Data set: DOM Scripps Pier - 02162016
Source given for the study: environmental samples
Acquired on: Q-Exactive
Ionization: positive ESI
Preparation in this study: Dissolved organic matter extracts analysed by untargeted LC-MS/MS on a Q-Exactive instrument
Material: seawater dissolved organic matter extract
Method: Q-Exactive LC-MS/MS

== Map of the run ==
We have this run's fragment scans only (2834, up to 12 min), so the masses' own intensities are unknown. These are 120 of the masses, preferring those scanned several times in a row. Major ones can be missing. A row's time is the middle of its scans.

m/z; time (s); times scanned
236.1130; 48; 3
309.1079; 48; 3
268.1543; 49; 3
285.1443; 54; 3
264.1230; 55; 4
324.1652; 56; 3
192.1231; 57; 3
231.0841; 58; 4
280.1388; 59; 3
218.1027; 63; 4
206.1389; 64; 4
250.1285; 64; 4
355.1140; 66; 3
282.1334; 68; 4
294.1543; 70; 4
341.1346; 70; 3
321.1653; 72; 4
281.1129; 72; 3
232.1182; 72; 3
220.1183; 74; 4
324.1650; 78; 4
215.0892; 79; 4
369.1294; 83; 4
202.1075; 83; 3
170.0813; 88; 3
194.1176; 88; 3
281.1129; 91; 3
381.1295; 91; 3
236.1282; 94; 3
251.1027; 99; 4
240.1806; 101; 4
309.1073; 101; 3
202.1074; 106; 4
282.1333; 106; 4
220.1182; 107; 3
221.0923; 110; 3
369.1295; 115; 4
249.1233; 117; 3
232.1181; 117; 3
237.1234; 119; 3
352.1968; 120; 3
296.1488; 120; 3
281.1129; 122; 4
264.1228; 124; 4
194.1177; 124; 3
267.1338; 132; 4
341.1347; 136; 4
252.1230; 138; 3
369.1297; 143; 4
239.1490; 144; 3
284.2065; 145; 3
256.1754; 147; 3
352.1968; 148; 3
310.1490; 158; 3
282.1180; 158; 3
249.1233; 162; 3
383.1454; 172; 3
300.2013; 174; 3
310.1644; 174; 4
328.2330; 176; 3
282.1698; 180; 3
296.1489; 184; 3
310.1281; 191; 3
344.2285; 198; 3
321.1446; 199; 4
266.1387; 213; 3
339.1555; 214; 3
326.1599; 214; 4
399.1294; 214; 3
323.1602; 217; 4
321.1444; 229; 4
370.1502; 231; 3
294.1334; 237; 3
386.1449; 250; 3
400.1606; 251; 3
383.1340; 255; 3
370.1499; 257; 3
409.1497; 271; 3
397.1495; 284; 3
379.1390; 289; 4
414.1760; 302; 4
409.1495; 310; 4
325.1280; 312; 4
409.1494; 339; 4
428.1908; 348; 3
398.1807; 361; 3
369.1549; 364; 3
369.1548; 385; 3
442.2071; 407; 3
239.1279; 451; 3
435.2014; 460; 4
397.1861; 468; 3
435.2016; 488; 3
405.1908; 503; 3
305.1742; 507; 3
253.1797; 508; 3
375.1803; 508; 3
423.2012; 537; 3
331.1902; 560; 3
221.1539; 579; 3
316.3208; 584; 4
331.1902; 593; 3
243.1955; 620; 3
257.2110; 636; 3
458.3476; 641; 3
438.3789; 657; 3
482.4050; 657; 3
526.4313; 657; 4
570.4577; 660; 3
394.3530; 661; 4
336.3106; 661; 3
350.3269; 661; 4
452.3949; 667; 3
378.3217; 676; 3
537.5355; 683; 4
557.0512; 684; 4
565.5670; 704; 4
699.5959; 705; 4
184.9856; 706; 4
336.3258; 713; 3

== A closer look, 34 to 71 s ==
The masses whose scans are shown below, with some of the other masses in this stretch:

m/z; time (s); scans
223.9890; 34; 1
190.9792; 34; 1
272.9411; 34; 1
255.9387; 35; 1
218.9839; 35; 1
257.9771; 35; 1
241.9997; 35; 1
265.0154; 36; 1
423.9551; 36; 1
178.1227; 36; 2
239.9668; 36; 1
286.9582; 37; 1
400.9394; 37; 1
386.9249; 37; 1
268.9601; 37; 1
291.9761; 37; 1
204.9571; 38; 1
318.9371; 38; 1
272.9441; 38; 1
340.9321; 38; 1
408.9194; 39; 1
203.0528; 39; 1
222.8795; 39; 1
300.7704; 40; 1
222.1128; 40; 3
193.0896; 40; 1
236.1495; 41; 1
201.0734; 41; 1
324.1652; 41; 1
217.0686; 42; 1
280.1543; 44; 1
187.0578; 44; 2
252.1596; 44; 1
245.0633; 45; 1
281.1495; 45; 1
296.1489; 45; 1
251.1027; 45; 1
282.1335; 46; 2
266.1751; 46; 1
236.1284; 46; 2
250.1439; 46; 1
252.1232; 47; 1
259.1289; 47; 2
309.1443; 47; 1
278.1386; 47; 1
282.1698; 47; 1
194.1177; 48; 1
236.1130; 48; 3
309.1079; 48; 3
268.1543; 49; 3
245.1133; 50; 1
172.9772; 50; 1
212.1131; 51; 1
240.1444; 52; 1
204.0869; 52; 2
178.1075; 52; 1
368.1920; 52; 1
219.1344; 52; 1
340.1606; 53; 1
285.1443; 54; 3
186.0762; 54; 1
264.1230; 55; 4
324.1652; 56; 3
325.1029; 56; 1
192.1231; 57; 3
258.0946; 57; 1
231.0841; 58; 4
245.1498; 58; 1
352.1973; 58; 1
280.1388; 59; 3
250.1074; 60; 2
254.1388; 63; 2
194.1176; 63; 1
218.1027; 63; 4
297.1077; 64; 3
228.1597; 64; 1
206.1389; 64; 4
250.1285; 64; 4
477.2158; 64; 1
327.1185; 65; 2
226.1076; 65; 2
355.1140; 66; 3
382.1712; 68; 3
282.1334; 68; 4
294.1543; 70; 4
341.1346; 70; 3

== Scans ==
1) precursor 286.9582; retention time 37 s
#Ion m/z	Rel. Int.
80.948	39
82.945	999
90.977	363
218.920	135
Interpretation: Reads as inorganic or metal-containing ion. Confidence 0.80.

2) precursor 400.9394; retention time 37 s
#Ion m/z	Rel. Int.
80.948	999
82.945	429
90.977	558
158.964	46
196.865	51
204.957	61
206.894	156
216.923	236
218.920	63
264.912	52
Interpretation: Reads as inorganic or metal-containing ion. Confidence 0.80.

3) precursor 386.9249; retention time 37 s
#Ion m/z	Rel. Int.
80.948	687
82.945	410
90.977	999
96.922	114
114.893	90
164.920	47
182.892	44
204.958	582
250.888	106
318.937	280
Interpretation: Reads as inorganic or metal-containing ion. Confidence 0.80.

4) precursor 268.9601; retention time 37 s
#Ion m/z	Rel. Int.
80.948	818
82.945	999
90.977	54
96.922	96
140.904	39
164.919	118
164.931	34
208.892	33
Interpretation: Reads as inorganic or metal-containing ion. Confidence 0.80.

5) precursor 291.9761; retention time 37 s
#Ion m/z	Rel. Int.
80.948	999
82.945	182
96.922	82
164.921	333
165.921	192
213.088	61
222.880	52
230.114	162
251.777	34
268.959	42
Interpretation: Reads as inorganic or metal-containing ion. Confidence 0.80.

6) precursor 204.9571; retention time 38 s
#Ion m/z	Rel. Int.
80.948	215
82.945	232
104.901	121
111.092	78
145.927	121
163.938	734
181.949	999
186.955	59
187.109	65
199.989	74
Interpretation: Reads as inorganic or metal-containing ion. Confidence 0.80.

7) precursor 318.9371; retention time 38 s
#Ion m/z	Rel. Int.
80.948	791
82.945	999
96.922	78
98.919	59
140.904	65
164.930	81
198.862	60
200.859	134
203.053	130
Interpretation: Reads as inorganic or metal-containing ion. Confidence 0.80.

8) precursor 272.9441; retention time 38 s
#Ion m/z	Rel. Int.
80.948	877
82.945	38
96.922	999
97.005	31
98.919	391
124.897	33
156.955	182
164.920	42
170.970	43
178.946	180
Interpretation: Reads as inorganic or metal-containing ion. Confidence 0.80.

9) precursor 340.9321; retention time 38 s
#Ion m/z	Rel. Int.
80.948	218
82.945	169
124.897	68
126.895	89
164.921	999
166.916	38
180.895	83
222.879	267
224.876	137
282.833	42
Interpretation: Reads as inorganic or metal-containing ion. Confidence 0.80.

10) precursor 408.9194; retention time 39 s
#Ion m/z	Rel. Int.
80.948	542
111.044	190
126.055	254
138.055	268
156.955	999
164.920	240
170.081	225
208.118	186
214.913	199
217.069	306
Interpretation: Reads as inorganic or metal-containing ion. This scan alone may not settle the call. Confidence 0.78.

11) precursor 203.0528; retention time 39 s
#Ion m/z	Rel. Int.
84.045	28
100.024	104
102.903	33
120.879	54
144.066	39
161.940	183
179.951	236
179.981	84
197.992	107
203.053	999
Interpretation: Tentative composition C6H12NaO6+. This spectrum alone may not be enough to confirm it.

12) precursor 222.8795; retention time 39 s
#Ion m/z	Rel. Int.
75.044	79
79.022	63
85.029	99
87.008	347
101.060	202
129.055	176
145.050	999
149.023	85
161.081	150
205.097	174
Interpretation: No formula scored well. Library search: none.

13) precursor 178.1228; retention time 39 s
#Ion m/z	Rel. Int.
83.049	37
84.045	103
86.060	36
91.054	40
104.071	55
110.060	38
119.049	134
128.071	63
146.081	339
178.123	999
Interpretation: Ion C11H16NO+, likely [M+H]+ of C11H15NO; structure open.

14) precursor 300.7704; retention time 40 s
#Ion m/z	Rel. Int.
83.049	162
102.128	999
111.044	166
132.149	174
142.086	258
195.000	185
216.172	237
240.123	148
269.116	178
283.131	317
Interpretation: Fragments with one fitting formula: 83.049 C5H7O+. No formula scored well. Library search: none.

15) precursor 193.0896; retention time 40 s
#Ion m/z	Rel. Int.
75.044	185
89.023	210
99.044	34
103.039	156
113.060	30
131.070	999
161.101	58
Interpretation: Ion C8H17O3S+, likely [M]+ of C8H17O3S; structure open. Confidence 0.74.
Structure candidates for C8H17O3S [M]+, most likely first: COC(=O)C(O)CCC[S+](C)C (in silico) (12%); COC(=O)C(CC[S+](C)C)OC (in silico) (3%); other (85%)
Peak formulas, by exact mass: 75.044: C3H7O2+ loss of C5H10OS; 89.023: C3H5O3+ loss of C5H12S; 103.039: C4H7O3+ loss of C4H10S; 131.070: C6H11O3+ loss of C2H6S

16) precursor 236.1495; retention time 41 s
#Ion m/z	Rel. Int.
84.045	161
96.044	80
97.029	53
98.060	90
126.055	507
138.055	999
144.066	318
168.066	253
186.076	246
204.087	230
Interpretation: No formula scored well. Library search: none.

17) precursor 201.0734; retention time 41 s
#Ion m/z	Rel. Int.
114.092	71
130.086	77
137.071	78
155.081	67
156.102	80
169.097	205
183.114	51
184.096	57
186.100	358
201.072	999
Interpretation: Fragments with one fitting formula: 155.081 C7H11N2O2+, 137.071 C7H9N2O+. No formula scored well. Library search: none.

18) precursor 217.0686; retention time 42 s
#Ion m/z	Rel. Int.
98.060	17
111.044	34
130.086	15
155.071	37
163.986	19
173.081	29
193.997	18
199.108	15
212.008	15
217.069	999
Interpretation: Composition C7H14NaO6+; not identified further. This scan alone may not settle the call.

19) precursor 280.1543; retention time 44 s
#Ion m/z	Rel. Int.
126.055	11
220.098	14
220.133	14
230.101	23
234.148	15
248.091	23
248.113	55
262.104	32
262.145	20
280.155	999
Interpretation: Composition C15H22NO4+; not identified further. Confidence 0.92.
Peak formulas, by exact mass: 126.055: C6H8NO2+ loss of C9H14O2; 220.098: C12H14NO3+ loss of C3H8O; 220.133: C13H18NO2+ loss of C2H4O2; 234.148: C14H20NO2+ loss of CH2O2; 262.145: C15H20NO3+ loss of H2O; 280.155: precursor

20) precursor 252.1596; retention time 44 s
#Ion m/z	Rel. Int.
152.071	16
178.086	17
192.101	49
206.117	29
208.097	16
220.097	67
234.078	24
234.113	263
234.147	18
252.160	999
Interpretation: Tentative composition C14H22NO3+.

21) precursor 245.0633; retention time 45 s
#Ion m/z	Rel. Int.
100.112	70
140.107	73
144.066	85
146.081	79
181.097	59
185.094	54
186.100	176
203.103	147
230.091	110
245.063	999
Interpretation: No formula scored well. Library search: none.

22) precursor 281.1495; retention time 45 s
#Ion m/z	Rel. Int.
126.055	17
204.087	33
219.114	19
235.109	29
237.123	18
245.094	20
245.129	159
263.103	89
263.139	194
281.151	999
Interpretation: Tentative composition C14H21N2O4+. Confidence 0.76.
Peak formulas, by exact mass: 126.055: C6H8NO2+ loss of C8H13NO2; 219.114: C12H15N2O2+ loss of C2H6O2; 235.109: C12H15N2O3+ loss of C2H6O; 237.123: C12H17N2O3+ loss of C2H4O; 245.129: C14H17N2O2+ loss of 2 H2O; 263.139: C14H19N2O3+ loss of H2O; 281.151: precursor

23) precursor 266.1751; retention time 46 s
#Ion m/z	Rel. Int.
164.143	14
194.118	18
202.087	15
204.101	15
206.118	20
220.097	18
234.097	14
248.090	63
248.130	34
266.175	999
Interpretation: Composition C15H24NO3+; not identified further. This scan alone may not settle the call.

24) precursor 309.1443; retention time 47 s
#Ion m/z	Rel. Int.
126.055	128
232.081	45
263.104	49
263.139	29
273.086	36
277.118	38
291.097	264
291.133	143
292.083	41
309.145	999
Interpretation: Composition C15H21N2O5+; not identified further.

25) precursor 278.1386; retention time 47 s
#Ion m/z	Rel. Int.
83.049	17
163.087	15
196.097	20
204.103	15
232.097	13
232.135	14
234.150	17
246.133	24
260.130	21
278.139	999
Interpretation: Composition C15H20NO4+; not identified further. Confidence 0.98.
Peak formulas, by exact mass: 83.049: C5H7O+ loss of C10H13NO3; 196.097: C10H14NO3+ loss of C5H6O; 204.103: C12H14NO2+ loss of C3H6O2; 232.097: C13H14NO3+ loss of C2H6O; 234.150: C14H20NO2+ loss of CO2; 278.139: precursor

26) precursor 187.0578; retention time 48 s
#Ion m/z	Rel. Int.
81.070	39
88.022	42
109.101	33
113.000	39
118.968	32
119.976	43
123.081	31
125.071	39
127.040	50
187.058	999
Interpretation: Tentative composition C6H12NaO5+. This scan alone may not settle the call.

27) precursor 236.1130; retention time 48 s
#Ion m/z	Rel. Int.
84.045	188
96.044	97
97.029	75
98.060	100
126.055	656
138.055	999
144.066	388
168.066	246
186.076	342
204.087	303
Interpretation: [M+H]+ of C9H17NO6; probably Methyl 2-acetamido-2-deoxy-glucopyranoside, COC1OC(CO)C(O)C(O)C1NC(C)=O or a near isomer. Confidence 0.77. Likely class: Organooxygen compounds.
Peak formulas, by exact mass: 84.045: C4H6NO+ loss of C5H12O5; 96.044: C5H6NO+; 97.029: C5H5O2+; 98.060: C5H8NO+ loss of C4H10O5; 126.055: C6H8NO2+; 138.055: C7H8NO2+; 144.066: C6H10NO3+ loss of C3H8O3; 168.066: C8H10NO3+; 186.076: C8H12NO4+; 204.087: C8H14NO5+ loss of CH4O

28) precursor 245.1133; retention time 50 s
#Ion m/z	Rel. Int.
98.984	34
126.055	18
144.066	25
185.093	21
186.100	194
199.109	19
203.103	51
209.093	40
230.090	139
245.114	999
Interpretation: [M+H]+ of C10H16N2O5, probably palythine, COC1C(=N)CC(O)(CO)CC1=NCC(=O)O. Confidence 0.81. Likely class: Carboxylic acids and derivatives.
Structure candidates for C10H16N2O5 [M+H]+, most likely first: palythine, COC1C(=N)CC(O)(CO)CC1=NCC(=O)O (81%); other (19%)
Peak formulas, by exact mass: 126.055: C6H8NO2+ loss of C4H9NO3; 144.066: C6H10NO3+ loss of C4H7NO2; 185.093: C8H13N2O3+ (piece *N=C1CC(O)(CO)CC(=N)C1OC); 199.109: C9H15N2O3+ loss of CH2O2; 203.103: C8H15N2O4+ loss of C2H2O; 209.093: C10H13N2O3+ loss of 2 H2O; 230.090: C9H14N2O5+•; 245.114: precursor

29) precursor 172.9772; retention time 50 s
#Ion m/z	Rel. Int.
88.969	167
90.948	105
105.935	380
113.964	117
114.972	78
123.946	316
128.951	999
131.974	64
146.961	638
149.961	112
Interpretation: Reads as inorganic or metal-containing ion. Confidence 0.80.

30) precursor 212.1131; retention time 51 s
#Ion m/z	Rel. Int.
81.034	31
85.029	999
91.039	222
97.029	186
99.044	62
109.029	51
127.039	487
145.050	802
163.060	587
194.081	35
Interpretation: [M+NH4]+ of C7H14O6; a weak lead is Methyl beta-galactoside, COC1OC(CO)C(O)C(O)C1O or something close to it. Confidence 0.51. Likely class: Organooxygen compounds.
Peak formulas, by exact mass: 85.029: C4H5O2+; 91.039: C3H7O3+ loss of C4H11NO3; 97.029: C5H5O2+; 99.044: C5H7O2+; 109.029: C6H5O2+; 127.039: C6H7O3+; 145.050: C6H9O4+; 163.060: C6H11O5+

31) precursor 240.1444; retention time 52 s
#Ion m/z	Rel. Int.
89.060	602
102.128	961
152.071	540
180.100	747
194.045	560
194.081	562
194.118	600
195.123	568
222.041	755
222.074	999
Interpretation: Composition C9H22NO6+; not identified further. This scan alone may not settle the call.

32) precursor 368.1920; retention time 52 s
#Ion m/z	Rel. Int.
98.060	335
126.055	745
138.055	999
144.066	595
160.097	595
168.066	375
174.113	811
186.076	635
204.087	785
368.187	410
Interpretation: Fragments with one fitting formula: 174.113 C8H16NO3+, 168.066 C8H10NO3+, 160.097 C7H14NO3+, 144.066 C6H10NO3+, 138.055 C7H8NO2+, 126.055 C6H8NO2+, 98.060 C5H8NO+. No formula scored well. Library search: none.

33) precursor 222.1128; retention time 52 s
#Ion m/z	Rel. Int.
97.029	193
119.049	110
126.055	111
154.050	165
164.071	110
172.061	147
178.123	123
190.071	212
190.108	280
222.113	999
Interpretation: Tentative composition C12H16NO3+. Confidence 0.51.
Peak formulas, by exact mass: 97.029: C5H5O2+ loss of C7H11NO; 119.049: C8H7O+ loss of C4H9NO2; 126.055: C6H8NO2+ loss of C6H8O; 154.050: C7H8NO3+ loss of C5H8; 164.071: C9H10NO2+ loss of C3H6O; 178.123: C11H16NO+ loss of CO2; 222.113: precursor

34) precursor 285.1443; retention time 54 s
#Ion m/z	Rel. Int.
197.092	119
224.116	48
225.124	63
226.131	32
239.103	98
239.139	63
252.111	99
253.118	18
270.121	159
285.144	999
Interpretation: [M+H]+ of C13H20N2O5, probably Palythene, CC=CNC1=C(OC)C(=NCC(=O)O)CC(O)(CO)C1. Confidence 0.76. Likely class: Carboxylic acids and derivatives.
Structure candidates for C13H20N2O5 [M+H]+, most likely first: Palythene, CC=CNC1=C(OC)C(=NCC(=O)O)CC(O)(CO)C1 (76%); other (24%)
Peak formulas, by exact mass: 197.092: C9H13N2O3+ loss of C4H8O2; 224.116: C11H16N2O3+•; 225.124: C11H17N2O3+ (piece *N=C1CC(O)(CO)CC(NC=CC)=C1OC); 226.131: C11H18N2O3+•; 239.103: C11H15N2O4+ loss of C2H6O; 239.139: C12H19N2O3+ loss of CH2O2; 252.111: C12H16N2O4+•; 253.118: C12H17N2O4+ loss of CH4O; 270.121: C12H18N2O5+•; 285.144: precursor

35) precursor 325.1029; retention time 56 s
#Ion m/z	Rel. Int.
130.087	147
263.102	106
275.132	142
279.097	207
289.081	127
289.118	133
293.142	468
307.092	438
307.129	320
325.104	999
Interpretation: Ion C14H17N2O7+, likely [M+H]+ of C14H16N2O7; structure open. Confidence 0.80.
Peak formulas, by exact mass: 130.087: C6H12NO2+ loss of C8H5NO5; 263.102: C13H15N2O4+ loss of CH2O3; 279.097: C13H15N2O5+ loss of CH2O2; 289.081: C14H13N2O5+ loss of 2 H2O; 307.092: C14H15N2O6+ loss of H2O; 325.104: precursor

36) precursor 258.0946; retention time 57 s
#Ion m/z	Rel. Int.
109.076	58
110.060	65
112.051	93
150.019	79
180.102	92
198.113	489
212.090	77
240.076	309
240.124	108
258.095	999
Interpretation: Composition C9H17NNaO6+; not identified further. Another ion of the same compound would help confirm this.

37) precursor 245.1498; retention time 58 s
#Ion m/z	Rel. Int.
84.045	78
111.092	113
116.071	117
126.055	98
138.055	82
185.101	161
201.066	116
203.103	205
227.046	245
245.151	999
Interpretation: Neutral losses: C3H6 to 203.103. Fragments with one fitting formula: 126.055 C6H8NO2+, 116.071 C5H10NO2+, 111.092 C6H11N2+, 84.045 C4H6NO+. No formula scored well. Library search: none.

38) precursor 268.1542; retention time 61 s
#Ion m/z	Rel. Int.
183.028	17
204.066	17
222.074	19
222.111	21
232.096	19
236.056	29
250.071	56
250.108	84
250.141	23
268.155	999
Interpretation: Tentative composition C14H22NO4+. This scan alone may not settle the call.

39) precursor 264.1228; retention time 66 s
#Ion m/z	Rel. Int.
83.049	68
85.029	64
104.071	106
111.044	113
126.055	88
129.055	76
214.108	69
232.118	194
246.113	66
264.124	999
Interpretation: Composition C14H18NO4+; not identified further. Confidence 1.00.
Peak formulas, by exact mass: 83.049: C5H7O+ loss of C9H11NO3; 85.029: C4H5O2+ loss of C10H13NO2; 104.071: C4H10NO2+ loss of C10H8O2; 111.044: C6H7O2+ loss of C8H11NO2; 126.055: C6H8NO2+ loss of C8H10O2; 129.055: C6H9O3+ loss of C8H9NO; 214.108: C10H16NO4+ loss of C4H2; 246.113: C14H16NO3+ loss of H2O; 264.124: precursor

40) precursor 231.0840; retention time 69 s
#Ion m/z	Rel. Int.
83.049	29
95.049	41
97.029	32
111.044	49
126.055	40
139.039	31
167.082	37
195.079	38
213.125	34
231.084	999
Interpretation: Ion C8H16NaO6+, likely [M+Na]+ of C8H16O6; structure open.

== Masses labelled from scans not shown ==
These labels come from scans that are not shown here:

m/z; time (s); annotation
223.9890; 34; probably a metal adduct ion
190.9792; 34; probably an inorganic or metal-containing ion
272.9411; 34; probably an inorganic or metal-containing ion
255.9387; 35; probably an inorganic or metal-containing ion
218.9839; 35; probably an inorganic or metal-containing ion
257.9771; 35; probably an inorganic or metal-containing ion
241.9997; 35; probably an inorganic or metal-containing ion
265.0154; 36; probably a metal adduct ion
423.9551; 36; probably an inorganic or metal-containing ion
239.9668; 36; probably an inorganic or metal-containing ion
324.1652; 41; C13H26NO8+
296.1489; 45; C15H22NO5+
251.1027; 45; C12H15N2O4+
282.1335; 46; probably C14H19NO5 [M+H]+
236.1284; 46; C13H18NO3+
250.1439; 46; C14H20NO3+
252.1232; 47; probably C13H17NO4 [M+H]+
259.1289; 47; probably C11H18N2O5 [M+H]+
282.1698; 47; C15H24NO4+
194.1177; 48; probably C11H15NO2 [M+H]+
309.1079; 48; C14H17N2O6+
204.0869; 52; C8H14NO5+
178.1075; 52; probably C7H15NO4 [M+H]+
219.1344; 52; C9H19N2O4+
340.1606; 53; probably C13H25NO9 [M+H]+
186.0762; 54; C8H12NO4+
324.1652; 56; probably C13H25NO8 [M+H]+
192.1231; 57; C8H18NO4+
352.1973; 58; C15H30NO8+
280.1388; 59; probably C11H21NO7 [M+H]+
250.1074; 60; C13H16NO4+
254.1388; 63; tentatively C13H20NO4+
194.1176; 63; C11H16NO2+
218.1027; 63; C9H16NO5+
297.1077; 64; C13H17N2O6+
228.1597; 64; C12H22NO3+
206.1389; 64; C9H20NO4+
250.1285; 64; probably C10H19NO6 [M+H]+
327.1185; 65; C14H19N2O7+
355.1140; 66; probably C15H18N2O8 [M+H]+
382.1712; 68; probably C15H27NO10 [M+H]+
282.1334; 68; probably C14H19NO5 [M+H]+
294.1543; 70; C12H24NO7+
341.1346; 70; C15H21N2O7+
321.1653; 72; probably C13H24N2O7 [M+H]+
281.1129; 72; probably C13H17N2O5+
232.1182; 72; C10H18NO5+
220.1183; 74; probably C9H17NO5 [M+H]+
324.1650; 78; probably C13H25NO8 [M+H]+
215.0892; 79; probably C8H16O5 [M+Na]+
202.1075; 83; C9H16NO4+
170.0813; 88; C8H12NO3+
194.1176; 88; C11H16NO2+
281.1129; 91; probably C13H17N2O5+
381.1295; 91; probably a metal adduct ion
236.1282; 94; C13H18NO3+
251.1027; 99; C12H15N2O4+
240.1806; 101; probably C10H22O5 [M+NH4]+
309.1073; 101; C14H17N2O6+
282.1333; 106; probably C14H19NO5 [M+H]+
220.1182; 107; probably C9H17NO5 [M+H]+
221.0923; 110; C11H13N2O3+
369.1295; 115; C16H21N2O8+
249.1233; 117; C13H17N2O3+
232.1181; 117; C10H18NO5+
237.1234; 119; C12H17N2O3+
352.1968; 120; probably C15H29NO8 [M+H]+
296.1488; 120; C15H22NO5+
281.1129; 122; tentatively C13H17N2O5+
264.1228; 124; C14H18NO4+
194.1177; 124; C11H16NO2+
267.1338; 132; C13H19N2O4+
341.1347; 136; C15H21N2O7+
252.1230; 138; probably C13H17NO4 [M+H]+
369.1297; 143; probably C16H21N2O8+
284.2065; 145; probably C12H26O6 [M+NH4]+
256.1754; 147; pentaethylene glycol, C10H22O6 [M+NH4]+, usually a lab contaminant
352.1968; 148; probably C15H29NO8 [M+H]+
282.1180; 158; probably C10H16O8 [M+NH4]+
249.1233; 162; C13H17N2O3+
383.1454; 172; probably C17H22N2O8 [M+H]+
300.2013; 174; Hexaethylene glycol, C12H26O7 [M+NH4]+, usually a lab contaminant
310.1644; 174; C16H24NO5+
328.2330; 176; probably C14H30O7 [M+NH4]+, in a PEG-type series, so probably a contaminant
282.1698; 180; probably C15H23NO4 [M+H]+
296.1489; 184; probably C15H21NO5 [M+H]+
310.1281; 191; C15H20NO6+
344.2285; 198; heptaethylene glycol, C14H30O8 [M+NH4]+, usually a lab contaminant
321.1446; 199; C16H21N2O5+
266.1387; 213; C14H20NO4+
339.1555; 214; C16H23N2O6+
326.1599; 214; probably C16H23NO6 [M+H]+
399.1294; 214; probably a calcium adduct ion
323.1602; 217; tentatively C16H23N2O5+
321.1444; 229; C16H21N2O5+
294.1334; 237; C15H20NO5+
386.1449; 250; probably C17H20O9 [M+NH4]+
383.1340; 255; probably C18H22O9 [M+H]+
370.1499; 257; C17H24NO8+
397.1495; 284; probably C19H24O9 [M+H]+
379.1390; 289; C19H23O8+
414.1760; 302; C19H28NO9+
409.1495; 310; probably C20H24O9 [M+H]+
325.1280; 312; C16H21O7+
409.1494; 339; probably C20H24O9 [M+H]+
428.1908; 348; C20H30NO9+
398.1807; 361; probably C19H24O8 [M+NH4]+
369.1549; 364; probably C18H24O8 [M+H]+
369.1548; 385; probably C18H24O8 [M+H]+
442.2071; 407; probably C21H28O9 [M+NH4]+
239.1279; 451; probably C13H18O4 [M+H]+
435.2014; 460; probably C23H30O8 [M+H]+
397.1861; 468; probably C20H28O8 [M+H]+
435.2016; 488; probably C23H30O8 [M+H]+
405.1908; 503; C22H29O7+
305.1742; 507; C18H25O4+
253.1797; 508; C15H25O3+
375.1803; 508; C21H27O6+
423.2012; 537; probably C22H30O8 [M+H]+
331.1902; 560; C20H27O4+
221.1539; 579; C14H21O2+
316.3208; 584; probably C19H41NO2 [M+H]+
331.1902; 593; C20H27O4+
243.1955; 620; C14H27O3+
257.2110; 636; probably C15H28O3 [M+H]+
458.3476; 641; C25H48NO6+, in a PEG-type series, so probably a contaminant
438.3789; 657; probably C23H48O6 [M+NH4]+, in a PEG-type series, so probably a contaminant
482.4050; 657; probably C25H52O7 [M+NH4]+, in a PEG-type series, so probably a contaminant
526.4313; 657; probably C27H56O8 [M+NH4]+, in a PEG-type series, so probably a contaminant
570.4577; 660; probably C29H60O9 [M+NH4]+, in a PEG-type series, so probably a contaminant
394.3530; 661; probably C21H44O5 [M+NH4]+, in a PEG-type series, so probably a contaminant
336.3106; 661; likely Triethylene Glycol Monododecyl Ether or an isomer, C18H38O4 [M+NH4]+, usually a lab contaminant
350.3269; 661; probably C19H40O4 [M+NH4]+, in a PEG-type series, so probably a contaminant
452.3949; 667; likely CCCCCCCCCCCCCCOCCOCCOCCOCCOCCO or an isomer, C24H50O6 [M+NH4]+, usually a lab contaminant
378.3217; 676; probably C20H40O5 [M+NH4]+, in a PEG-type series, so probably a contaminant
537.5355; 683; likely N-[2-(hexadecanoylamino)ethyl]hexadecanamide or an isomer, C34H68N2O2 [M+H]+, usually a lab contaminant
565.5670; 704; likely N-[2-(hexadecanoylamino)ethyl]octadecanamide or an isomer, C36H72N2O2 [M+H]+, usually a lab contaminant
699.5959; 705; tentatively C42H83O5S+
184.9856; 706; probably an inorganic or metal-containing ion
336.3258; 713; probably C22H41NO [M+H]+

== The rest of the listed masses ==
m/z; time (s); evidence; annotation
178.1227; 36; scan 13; probably C11H15NO [M+H]+
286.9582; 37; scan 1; probably an inorganic or metal-containing ion
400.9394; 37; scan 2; probably an inorganic or metal-containing ion
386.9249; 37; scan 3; probably an inorganic or metal-containing ion
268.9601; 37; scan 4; probably an inorganic or metal-containing ion
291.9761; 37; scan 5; probably an inorganic or metal-containing ion
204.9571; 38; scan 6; probably an inorganic or metal-containing ion
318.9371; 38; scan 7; probably an inorganic or metal-containing ion
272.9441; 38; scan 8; probably an inorganic or metal-containing ion
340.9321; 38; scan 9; probably an inorganic or metal-containing ion
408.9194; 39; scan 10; probably an inorganic or metal-containing ion
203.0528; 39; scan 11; tentatively C6H12NaO6+
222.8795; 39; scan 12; not assigned
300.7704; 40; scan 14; not assigned
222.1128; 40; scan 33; tentatively C12H16NO3+
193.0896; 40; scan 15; probably C8H17O3S [M]+
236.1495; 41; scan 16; not assigned
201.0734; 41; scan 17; not assigned
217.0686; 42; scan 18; probably C7H14NaO6+
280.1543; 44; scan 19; C15H22NO4+
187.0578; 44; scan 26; tentatively C6H12NaO5+
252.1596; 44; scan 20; tentatively C14H22NO3+
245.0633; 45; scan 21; not assigned
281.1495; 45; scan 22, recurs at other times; tentatively C14H21N2O4+ (perhaps background, or a peak's tail)
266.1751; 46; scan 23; probably C15H24NO3+
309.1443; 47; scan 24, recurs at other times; probably C15H21N2O5+ (perhaps background, or a peak's tail)
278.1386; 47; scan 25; C15H20NO4+
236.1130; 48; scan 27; likely Methyl 2-acetamido-2-deoxy-glucopyranoside or an isomer, C9H17NO6 [M+H]+
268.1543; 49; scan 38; tentatively C14H22NO4+
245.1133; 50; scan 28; likely palythine, C10H16N2O5 [M+H]+
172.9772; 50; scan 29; probably an inorganic or metal-containing ion
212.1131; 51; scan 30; tentatively Methyl beta-galactoside or an isomer, C7H14O6 [M+NH4]+
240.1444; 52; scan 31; probably C9H22NO6+
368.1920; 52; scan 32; not assigned
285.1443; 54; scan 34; likely Palythene, C13H20N2O5 [M+H]+
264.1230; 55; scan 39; C14H18NO4+
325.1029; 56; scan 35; probably C14H16N2O7 [M+H]+
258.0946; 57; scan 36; probably C9H17NNaO6+
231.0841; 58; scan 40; probably C8H16O6 [M+Na]+
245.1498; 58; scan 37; not assigned
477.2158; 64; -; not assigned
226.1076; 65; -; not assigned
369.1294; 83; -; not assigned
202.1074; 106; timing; probably [M+H-H2O]+ of the molecule that gives 220.1182 (C9H17NO5)
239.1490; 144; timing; probably [M+H]+ of the molecule that gives 256.1754 (pentaethylene glycol), usually a lab contaminant
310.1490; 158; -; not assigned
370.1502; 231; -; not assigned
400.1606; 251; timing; probably [M+NH4]+ of the molecule that gives 383.1340 (C18H22O9)
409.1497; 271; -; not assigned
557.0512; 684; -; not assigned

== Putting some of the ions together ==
- At 107 s, 2 masses probably come from one molecule, C9H17NO5: 220.1182 [M+H]+ and 202.1074 [M+H-H2O]+.
- At 147 s, 2 masses probably come from one molecule, pentaethylene glycol (C10H22O6), usually a lab contaminant: 256.1754 [M+NH4]+ and 239.1490 [M+H]+.
- At 255 s, 2 masses probably come from one molecule, C18H22O9: 383.1340 [M+H]+ and 400.1606 [M+NH4]+.